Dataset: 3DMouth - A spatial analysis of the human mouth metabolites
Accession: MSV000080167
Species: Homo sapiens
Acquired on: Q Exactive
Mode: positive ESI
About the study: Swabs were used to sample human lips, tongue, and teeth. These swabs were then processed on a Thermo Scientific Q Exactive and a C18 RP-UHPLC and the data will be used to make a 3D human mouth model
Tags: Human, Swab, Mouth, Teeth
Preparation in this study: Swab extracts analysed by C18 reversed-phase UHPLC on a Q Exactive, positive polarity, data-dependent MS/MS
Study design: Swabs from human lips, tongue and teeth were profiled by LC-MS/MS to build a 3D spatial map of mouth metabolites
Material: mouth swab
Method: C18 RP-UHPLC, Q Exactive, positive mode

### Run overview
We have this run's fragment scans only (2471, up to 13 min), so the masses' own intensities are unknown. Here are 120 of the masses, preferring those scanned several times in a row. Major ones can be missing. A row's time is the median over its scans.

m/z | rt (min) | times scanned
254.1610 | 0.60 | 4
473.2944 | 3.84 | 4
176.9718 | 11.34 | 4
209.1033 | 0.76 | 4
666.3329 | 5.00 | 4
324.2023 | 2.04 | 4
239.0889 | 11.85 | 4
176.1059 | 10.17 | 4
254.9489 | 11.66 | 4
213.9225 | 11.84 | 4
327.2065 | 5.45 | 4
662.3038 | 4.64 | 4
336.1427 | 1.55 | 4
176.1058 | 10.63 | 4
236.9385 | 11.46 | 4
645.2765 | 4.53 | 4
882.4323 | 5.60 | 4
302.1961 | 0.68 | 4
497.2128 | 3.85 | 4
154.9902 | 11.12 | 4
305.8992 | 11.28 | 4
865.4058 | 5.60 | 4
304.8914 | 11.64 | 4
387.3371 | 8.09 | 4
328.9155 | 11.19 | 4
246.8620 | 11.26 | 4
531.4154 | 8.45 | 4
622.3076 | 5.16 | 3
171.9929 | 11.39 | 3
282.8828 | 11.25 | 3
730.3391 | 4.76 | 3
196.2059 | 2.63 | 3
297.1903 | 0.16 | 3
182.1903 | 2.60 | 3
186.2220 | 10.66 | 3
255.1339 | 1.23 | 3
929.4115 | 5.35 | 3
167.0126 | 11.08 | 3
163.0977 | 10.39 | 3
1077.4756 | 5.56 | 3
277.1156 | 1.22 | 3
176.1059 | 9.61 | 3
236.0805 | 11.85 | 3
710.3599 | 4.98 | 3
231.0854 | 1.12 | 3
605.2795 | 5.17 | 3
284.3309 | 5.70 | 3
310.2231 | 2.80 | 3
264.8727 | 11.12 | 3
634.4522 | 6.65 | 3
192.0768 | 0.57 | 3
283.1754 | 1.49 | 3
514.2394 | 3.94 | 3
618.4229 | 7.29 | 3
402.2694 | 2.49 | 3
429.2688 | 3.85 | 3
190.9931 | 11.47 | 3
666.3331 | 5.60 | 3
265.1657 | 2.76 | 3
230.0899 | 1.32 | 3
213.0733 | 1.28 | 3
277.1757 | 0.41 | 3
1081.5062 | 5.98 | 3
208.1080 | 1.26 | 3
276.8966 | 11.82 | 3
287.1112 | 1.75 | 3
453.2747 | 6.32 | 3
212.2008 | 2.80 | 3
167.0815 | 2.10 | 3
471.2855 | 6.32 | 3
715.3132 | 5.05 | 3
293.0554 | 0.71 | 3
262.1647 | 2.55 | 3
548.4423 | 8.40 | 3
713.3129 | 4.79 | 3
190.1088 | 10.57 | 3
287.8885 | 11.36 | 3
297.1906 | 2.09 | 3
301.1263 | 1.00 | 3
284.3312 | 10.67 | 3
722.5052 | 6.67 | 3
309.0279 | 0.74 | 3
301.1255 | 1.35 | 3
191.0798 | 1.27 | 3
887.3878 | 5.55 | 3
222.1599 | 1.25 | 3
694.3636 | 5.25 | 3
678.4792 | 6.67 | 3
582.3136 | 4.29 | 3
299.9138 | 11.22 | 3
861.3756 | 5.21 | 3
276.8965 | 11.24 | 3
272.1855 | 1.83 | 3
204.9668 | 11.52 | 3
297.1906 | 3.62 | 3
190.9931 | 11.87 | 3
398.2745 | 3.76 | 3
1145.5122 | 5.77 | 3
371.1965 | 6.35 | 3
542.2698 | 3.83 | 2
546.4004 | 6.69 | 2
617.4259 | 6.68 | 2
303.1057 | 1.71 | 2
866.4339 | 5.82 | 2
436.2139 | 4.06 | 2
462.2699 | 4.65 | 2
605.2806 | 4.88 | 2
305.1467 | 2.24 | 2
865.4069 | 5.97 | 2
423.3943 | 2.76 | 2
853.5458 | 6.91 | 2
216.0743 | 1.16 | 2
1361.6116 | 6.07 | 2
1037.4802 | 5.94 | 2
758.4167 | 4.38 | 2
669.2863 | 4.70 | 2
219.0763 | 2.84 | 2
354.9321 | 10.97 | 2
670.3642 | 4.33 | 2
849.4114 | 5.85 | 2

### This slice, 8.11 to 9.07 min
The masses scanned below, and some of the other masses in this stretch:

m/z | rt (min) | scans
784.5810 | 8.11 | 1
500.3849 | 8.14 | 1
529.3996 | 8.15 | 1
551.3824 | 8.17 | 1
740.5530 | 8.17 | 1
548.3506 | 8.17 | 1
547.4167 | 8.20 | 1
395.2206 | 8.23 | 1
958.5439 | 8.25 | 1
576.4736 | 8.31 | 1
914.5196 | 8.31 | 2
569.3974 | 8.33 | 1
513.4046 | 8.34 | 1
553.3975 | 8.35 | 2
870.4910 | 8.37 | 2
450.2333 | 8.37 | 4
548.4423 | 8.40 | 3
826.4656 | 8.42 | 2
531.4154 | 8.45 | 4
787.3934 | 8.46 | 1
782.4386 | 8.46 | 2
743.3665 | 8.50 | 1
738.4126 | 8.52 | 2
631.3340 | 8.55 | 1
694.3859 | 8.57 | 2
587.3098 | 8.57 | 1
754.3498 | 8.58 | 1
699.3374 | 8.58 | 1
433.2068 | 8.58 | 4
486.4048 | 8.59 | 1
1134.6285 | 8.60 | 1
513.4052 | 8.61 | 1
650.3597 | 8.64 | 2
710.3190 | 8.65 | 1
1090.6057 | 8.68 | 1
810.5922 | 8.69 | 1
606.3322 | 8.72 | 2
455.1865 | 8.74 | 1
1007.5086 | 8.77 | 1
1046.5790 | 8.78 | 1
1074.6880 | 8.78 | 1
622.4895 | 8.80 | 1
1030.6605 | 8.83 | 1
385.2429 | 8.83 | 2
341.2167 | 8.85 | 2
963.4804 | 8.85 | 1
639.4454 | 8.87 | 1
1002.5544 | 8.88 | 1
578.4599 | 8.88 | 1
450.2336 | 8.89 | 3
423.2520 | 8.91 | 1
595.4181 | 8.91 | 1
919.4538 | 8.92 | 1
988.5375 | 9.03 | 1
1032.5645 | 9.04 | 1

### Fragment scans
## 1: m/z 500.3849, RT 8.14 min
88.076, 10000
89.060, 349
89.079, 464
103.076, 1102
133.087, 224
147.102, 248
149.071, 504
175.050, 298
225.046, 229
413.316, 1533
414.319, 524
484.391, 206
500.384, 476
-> Tentative composition C24H54NO9+. This spectrum alone may not be enough to confirm it.
Peaks: 500.384 C24H54NO9+ (precursor); 103.076 C5H11O2+

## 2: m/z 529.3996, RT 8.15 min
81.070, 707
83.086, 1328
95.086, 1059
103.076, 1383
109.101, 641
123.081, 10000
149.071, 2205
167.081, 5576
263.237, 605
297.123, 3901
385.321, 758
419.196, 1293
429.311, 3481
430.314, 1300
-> Tentative composition C32H53N2O4+.
Peaks: 429.311 C26H41N2O3+; 167.081 C8H11N2O2+; 149.071 C8H9N2O+; 123.081 C8H11O+; 109.101 C8H13+; 103.076 C5H11O2+; 95.086 C7H11+; 83.086 C6H11+; 81.070 C6H9+

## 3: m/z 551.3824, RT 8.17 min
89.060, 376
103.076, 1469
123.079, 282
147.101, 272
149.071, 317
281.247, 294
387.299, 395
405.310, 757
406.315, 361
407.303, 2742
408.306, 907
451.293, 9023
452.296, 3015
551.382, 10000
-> Tentative composition C32H52N2NaO4+. Another ion of the same compound would help confirm this.
Peaks: 551.382 C32H52N2NaO4+ (precursor); 451.293 C26H40N2NaO3+; 103.076 C5H11O2+

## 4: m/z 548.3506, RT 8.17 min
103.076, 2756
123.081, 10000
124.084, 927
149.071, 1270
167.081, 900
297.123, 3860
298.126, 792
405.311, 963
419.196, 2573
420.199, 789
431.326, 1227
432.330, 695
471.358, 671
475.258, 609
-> Tentative composition C33H46N3O4+.
Peaks: 475.258 C29H35N2O4+; 432.330 C30H42NO+; 419.196 C25H27N2O4+; 405.311 C24H41N2O3+; 297.123 C17H17N2O3+; 167.081 C8H11N2O2+; 149.071 C8H9N2O+; 123.081 C8H11O+; 103.076 C5H11O2+

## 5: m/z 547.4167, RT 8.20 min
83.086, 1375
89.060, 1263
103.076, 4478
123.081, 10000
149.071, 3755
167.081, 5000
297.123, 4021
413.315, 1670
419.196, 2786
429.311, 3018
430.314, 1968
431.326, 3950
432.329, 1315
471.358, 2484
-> Tentative composition C32H55N2O5+. A better scan would help confirm this.
Peaks: 471.358 C29H47N2O3+; 431.326 C26H43N2O3+; 430.314 C30H40NO+; 429.311 C26H41N2O3+; 167.081 C8H11N2O2+; 149.071 C8H9N2O+; 123.081 C8H11O+; 103.076 C5H11O2+; 83.086 C6H11+

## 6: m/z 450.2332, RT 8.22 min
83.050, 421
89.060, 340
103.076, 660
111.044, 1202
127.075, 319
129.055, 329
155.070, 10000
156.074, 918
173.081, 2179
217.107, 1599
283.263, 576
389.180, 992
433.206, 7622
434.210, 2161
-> Likely 1,4,7,14,17,20-hexaoxacyclohexacosane-8,13,21,26-tetrone, O=C1CCCCC(=O)OCCOCCOC(=O)CCCCC(=O)OCCOCCO1 (C20H32O10, [M+NH4]+). Class: Carboxylic acids and derivatives.
Candidates for C20H32O10 [M+NH4]+, with the chance of each: 1,4,7,14,17,20-hexaoxacyclohexacosane-8,13,21,26-tetrone, O=C1CCCCC(=O)OCCOCCOC(=O)CCCCC(=O)OCCOCCO1 (74%); other (26%)
Peaks: 433.206 C20H33O10+; 389.180 C18H29O9+; 217.107 C10H17O5+; 111.044 C6H7O2+; 103.076 C5H11O2+; 83.050 C5H7O+

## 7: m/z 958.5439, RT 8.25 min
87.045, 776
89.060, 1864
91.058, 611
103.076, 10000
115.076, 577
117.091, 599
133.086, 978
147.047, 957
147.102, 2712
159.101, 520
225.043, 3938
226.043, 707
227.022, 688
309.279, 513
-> Small ions: 89.060 C4H9O2+, 87.045 C4H7O2+. Often a marker: 89.060 (polyethylene glycol unit); isomers are possible.

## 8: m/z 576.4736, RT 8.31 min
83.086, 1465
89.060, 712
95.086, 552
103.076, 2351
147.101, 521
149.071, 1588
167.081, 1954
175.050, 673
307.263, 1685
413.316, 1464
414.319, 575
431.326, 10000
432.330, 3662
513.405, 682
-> Small ions: 89.060 C4H9O2+, 83.086 C6H11+.

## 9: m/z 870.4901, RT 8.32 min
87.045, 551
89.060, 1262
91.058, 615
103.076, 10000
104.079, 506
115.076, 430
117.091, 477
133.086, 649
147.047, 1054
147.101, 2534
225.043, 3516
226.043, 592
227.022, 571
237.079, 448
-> Small ions: 89.060 C4H9O2+, 87.045 C4H7O2+.

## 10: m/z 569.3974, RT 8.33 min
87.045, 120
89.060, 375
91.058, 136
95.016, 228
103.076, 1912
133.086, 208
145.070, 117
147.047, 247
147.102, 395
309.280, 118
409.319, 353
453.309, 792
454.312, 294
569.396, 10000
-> Tentative composition C32H54N2NaO5+. Another ion of the same compound would help confirm this.
Peaks: 569.396 C32H54N2NaO5+ (precursor); 453.309 C26H42N2NaO3+; 147.102 C7H15O3+; 103.076 C5H11O2+; 87.045 C4H7O2+

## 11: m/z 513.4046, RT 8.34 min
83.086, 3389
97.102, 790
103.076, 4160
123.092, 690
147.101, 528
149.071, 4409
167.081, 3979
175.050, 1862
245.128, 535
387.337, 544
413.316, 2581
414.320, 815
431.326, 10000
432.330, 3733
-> Tentative composition C32H53N2O3+.
Peaks: 431.326 C26H43N2O3+; 413.316 C26H41N2O2+; 387.337 C25H43N2O+; 245.128 C14H17N2O2+; 175.050 C9H7N2O2+; 167.081 C8H11N2O2+; 149.071 C8H9N2O+; 147.101 C7H15O3+; 123.092 C7H11N2+; 103.076 C5H11O2+; 97.102 C7H13+; 83.086 C6H11+

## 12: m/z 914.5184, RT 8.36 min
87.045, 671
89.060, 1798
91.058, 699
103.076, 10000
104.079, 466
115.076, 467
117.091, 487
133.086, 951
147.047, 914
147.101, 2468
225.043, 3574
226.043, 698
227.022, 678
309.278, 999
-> Small ions: 89.060 C4H9O2+, 87.045 C4H7O2+. Often a marker: 89.060 (polyethylene glycol unit); isomers are possible.

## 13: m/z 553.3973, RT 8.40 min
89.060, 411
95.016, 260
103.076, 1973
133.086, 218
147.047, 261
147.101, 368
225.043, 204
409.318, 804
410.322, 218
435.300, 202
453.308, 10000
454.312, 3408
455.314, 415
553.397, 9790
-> Ion C32H54N2NaO4+, likely [M+Na]+ of C32H54N2O4; structure open. Another ion of the same compound would help confirm this.
Peaks: 553.397 C32H54N2NaO4+ (precursor); 453.308 C26H42N2NaO3+; 103.076 C5H11O2+

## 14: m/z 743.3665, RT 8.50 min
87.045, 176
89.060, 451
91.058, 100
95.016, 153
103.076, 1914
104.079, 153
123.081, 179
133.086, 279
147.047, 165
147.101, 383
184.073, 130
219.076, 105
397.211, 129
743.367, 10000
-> Small ions: 89.060 C4H9O2+, 87.045 C4H7O2+. Often a marker: 89.060 (polyethylene glycol unit); isomers are possible.

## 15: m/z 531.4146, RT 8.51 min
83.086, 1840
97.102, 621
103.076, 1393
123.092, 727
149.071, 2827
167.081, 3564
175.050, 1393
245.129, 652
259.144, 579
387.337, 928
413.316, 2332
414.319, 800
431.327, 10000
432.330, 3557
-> Ion C32H55N2O4+, likely [M+H]+ of C32H54N2O4; structure open.
Peaks: 431.327 C26H43N2O3+; 413.316 C26H41N2O2+; 387.337 C25H43N2O+; 259.144 C15H19N2O2+; 245.129 C14H17N2O2+; 175.050 C9H7N2O2+; 167.081 C8H11N2O2+; 149.071 C8H9N2O+; 123.092 C7H11N2+; 103.076 C5H11O2+; 97.102 C7H13+; 83.086 C6H11+

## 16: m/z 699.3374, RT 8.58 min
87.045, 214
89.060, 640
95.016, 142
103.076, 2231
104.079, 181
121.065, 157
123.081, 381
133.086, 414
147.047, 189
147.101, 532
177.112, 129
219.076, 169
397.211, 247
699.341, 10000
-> Small ions: 89.060 C4H9O2+, 87.045 C4H7O2+. Often a marker: 89.060 (polyethylene glycol unit); isomers are possible.

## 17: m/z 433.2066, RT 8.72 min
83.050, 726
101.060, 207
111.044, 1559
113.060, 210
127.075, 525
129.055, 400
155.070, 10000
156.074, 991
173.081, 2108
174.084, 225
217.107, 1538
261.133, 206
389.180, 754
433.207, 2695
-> Tentatively 1,4,7,14,17,20-hexaoxacyclohexacosane-8,13,21,26-tetrone, O=C1CCCCC(=O)OCCOCCOC(=O)CCCCC(=O)OCCOCCO1 (C20H32O10, [M+H]+). Class: Carboxylic acids and derivatives.
Candidates for C20H32O10 [M+H]+, with the chance of each: 1,4,7,14,17,20-hexaoxacyclohexacosane-8,13,21,26-tetrone, O=C1CCCCC(=O)OCCOCCOC(=O)CCCCC(=O)OCCOCCO1 (67%); other (33%)
Peaks: 433.207 C20H33O10+ (precursor); 389.180 C18H29O9+; 217.107 C10H17O5+; 129.055 C6H9O3+; 127.075 C7H11O2+; 111.044 C6H7O2+; 83.050 C5H7O+

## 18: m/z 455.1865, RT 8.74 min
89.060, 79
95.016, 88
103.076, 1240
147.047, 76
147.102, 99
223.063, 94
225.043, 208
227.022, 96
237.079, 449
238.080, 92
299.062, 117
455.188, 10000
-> Tentatively 1,4,7,14,17,20-hexaoxacyclohexacosane-8,13,21,26-tetrone, O=C1CCCCC(=O)OCCOCCOC(=O)CCCCC(=O)OCCOCCO1 (C20H32O10, [M+Na]+). Class: Carboxylic acids and derivatives. Another ion of the same compound would help confirm this.
Peaks: 455.188 C20H32NaO10+ (precursor); 237.079 C12H13O5+; 227.022 C9H7O7+; 225.043 C10H9O6+; 223.063 C11H11O5+; 147.102 C7H15O3+; 103.076 C5H11O2+; 89.060 C4H9O2+

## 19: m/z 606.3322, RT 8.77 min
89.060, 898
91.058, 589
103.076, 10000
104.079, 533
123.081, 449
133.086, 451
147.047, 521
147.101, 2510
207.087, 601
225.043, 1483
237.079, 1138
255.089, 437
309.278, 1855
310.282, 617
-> Ranked ion formulas (unconfirmed): C29H52NO10S+ 0.17. Small ions: 89.060 C4H9O2+.

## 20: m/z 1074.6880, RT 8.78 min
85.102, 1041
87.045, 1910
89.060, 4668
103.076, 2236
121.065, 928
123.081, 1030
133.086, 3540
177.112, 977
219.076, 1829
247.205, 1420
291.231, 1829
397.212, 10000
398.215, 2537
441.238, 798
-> Small ions: 89.060 C4H9O2+, 87.045 C4H7O2+, 85.102 C6H13+. Often a marker: 89.060 (polyethylene glycol unit); isomers are possible.

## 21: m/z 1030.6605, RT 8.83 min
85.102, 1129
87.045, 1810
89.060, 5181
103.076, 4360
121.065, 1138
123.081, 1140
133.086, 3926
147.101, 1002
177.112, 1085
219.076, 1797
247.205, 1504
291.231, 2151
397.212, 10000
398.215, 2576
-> Small ions: 89.060 C4H9O2+, 87.045 C4H7O2+, 85.102 C6H13+. Often a marker: 89.060 (polyethylene glycol unit); isomers are possible.

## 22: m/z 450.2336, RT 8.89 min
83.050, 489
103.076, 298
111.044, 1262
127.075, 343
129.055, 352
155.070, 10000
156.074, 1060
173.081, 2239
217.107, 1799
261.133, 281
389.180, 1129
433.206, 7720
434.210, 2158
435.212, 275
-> Likely 1,4,7,14,17,20-hexaoxacyclohexacosane-8,13,21,26-tetrone, O=C1CCCCC(=O)OCCOCCOC(=O)CCCCC(=O)OCCOCCO1 (C20H32O10, [M+NH4]+). Class: Carboxylic acids and derivatives.
Candidates for C20H32O10 [M+NH4]+, with the chance of each: 1,4,7,14,17,20-hexaoxacyclohexacosane-8,13,21,26-tetrone, O=C1CCCCC(=O)OCCOCCOC(=O)CCCCC(=O)OCCOCCO1 (74%); other (26%)
Peaks: 433.206 C20H33O10+; 389.180 C18H29O9+; 217.107 C10H17O5+; 111.044 C6H7O2+; 83.050 C5H7O+

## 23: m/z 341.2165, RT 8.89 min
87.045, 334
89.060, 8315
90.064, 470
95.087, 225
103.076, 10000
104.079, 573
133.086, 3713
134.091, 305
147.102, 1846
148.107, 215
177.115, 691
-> [M+H]+ of C15H32O8; a weak lead is COCCOCCOCCOCCOCCOCCOCCO or something close to it. Class: Organooxygen compounds.
Candidates for C15H32O8 [M+H]+, with the chance of each: COCCOCCOCCOCCOCCOCCOCCO (41%); other (59%)
Peaks: 177.115 C8H17O4+; 147.102 C7H15O3+; 103.076 C5H11O2+; 89.060 C4H9O2+

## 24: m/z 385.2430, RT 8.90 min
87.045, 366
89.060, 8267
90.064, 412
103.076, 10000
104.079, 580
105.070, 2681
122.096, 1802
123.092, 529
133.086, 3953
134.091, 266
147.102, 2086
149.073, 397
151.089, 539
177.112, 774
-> [M+H]+ of C17H36O9; a weak lead is COCCOCCOCCOCCOCCOCCOCCOCCO or something close to it. Class: Organooxygen compounds.
Candidates for C17H36O9 [M+H]+, with the chance of each: COCCOCCOCCOCCOCCOCCOCCOCCO (38%); other (62%)
Peaks: 177.112 C8H17O4+; 147.102 C7H15O3+; 105.070 C8H9+; 103.076 C5H11O2+; 89.060 C4H9O2+

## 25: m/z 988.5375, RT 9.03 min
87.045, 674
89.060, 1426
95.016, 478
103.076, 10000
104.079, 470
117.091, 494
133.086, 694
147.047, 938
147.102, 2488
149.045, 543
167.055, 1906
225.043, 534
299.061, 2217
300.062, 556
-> Small ions: 89.060 C4H9O2+, 87.045 C4H7O2+.

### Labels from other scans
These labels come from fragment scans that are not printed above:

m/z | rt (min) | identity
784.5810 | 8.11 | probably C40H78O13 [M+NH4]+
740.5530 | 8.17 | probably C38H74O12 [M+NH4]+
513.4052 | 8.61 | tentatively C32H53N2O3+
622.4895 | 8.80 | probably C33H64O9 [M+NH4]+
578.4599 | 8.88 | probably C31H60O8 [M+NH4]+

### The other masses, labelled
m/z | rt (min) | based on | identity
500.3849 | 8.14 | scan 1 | tentatively C24H54NO9+
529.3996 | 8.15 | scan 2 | tentatively C32H53N2O4+
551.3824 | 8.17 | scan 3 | tentatively C32H52N2NaO4+
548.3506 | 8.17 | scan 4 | tentatively C33H46N3O4+
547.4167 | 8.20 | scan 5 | tentatively C32H55N2O5+
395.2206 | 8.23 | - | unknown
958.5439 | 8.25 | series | likely an ethoxylated polymer, one of a series 44.026 Da apart in neutral mass
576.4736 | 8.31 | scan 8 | unknown
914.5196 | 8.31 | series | likely an ethoxylated polymer, one of a series 44.026 Da apart in neutral mass
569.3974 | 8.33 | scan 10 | tentatively C32H54N2NaO5+
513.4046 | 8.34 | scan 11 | tentatively C32H53N2O3+
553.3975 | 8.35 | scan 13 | probably C32H54N2O4 [M+Na]+
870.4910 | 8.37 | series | likely an ethoxylated polymer, one of a series 44.026 Da apart in neutral mass
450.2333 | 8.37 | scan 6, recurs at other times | likely 1,4,7,14,17,20-hexaoxacyclohexacosane-8,13,21,26-tetrone, C20H32O10 [M+NH4]+, usually a lab contaminant (perhaps background, or a peak's tail)
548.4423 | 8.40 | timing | probably [M+NH4]+ of the molecule that gives 531.4154 (C32H54N2O4)
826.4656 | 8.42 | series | likely an ethoxylated polymer, one of a series 44.026 Da apart in neutral mass
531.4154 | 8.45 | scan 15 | probably C32H54N2O4 [M+H]+
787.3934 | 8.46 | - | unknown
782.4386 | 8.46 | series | likely an ethoxylated polymer, one of a series 44.026 Da apart in neutral mass
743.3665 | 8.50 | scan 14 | unknown
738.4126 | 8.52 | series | likely an ethoxylated polymer, one of a series 44.026 Da apart in neutral mass
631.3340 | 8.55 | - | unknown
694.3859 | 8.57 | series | likely an ethoxylated polymer, one of a series 44.026 Da apart in neutral mass
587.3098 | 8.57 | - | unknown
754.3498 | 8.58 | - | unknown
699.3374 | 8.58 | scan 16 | unknown
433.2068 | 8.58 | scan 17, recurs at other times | tentatively 1,4,7,14,17,20-hexaoxacyclohexacosane-8,13,21,26-tetrone, C20H32O10 [M+H]+, usually a lab contaminant (perhaps background, or a peak's tail)
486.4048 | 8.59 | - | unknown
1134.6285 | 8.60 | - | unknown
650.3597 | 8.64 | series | likely an ethoxylated polymer, one of a series 44.026 Da apart in neutral mass
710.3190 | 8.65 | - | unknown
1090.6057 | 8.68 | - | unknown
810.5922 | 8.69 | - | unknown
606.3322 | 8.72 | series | likely an ethoxylated polymer, one of a series 44.026 Da apart in neutral mass
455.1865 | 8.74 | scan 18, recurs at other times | tentatively 1,4,7,14,17,20-hexaoxacyclohexacosane-8,13,21,26-tetrone, C20H32O10 [M+Na]+, usually a lab contaminant (perhaps background, or a peak's tail)
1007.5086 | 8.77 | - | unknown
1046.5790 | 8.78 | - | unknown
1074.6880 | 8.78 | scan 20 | unknown
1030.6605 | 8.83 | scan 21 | unknown
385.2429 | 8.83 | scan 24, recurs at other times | tentatively COCCOCCOCCOCCOCCOCCOCCOCCO or an isomer, C17H36O9 [M+H]+, usually a lab contaminant (perhaps background, or a peak's tail)
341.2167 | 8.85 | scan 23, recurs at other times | tentatively COCCOCCOCCOCCOCCOCCOCCO or an isomer, C15H32O8 [M+H]+, usually a lab contaminant (perhaps background, or a peak's tail)
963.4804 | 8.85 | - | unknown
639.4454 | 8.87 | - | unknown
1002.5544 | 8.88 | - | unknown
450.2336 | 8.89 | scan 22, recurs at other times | likely 1,4,7,14,17,20-hexaoxacyclohexacosane-8,13,21,26-tetrone, C20H32O10 [M+NH4]+, usually a lab contaminant (perhaps background, or a peak's tail)
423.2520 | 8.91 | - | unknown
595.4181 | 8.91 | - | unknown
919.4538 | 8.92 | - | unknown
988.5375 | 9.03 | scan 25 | unknown
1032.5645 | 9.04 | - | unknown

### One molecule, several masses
- At 8.45 min, 2 masses probably come from one molecule, C32H54N2O4: 531.4154 [M+H]+ and 548.4423 [M+NH4]+.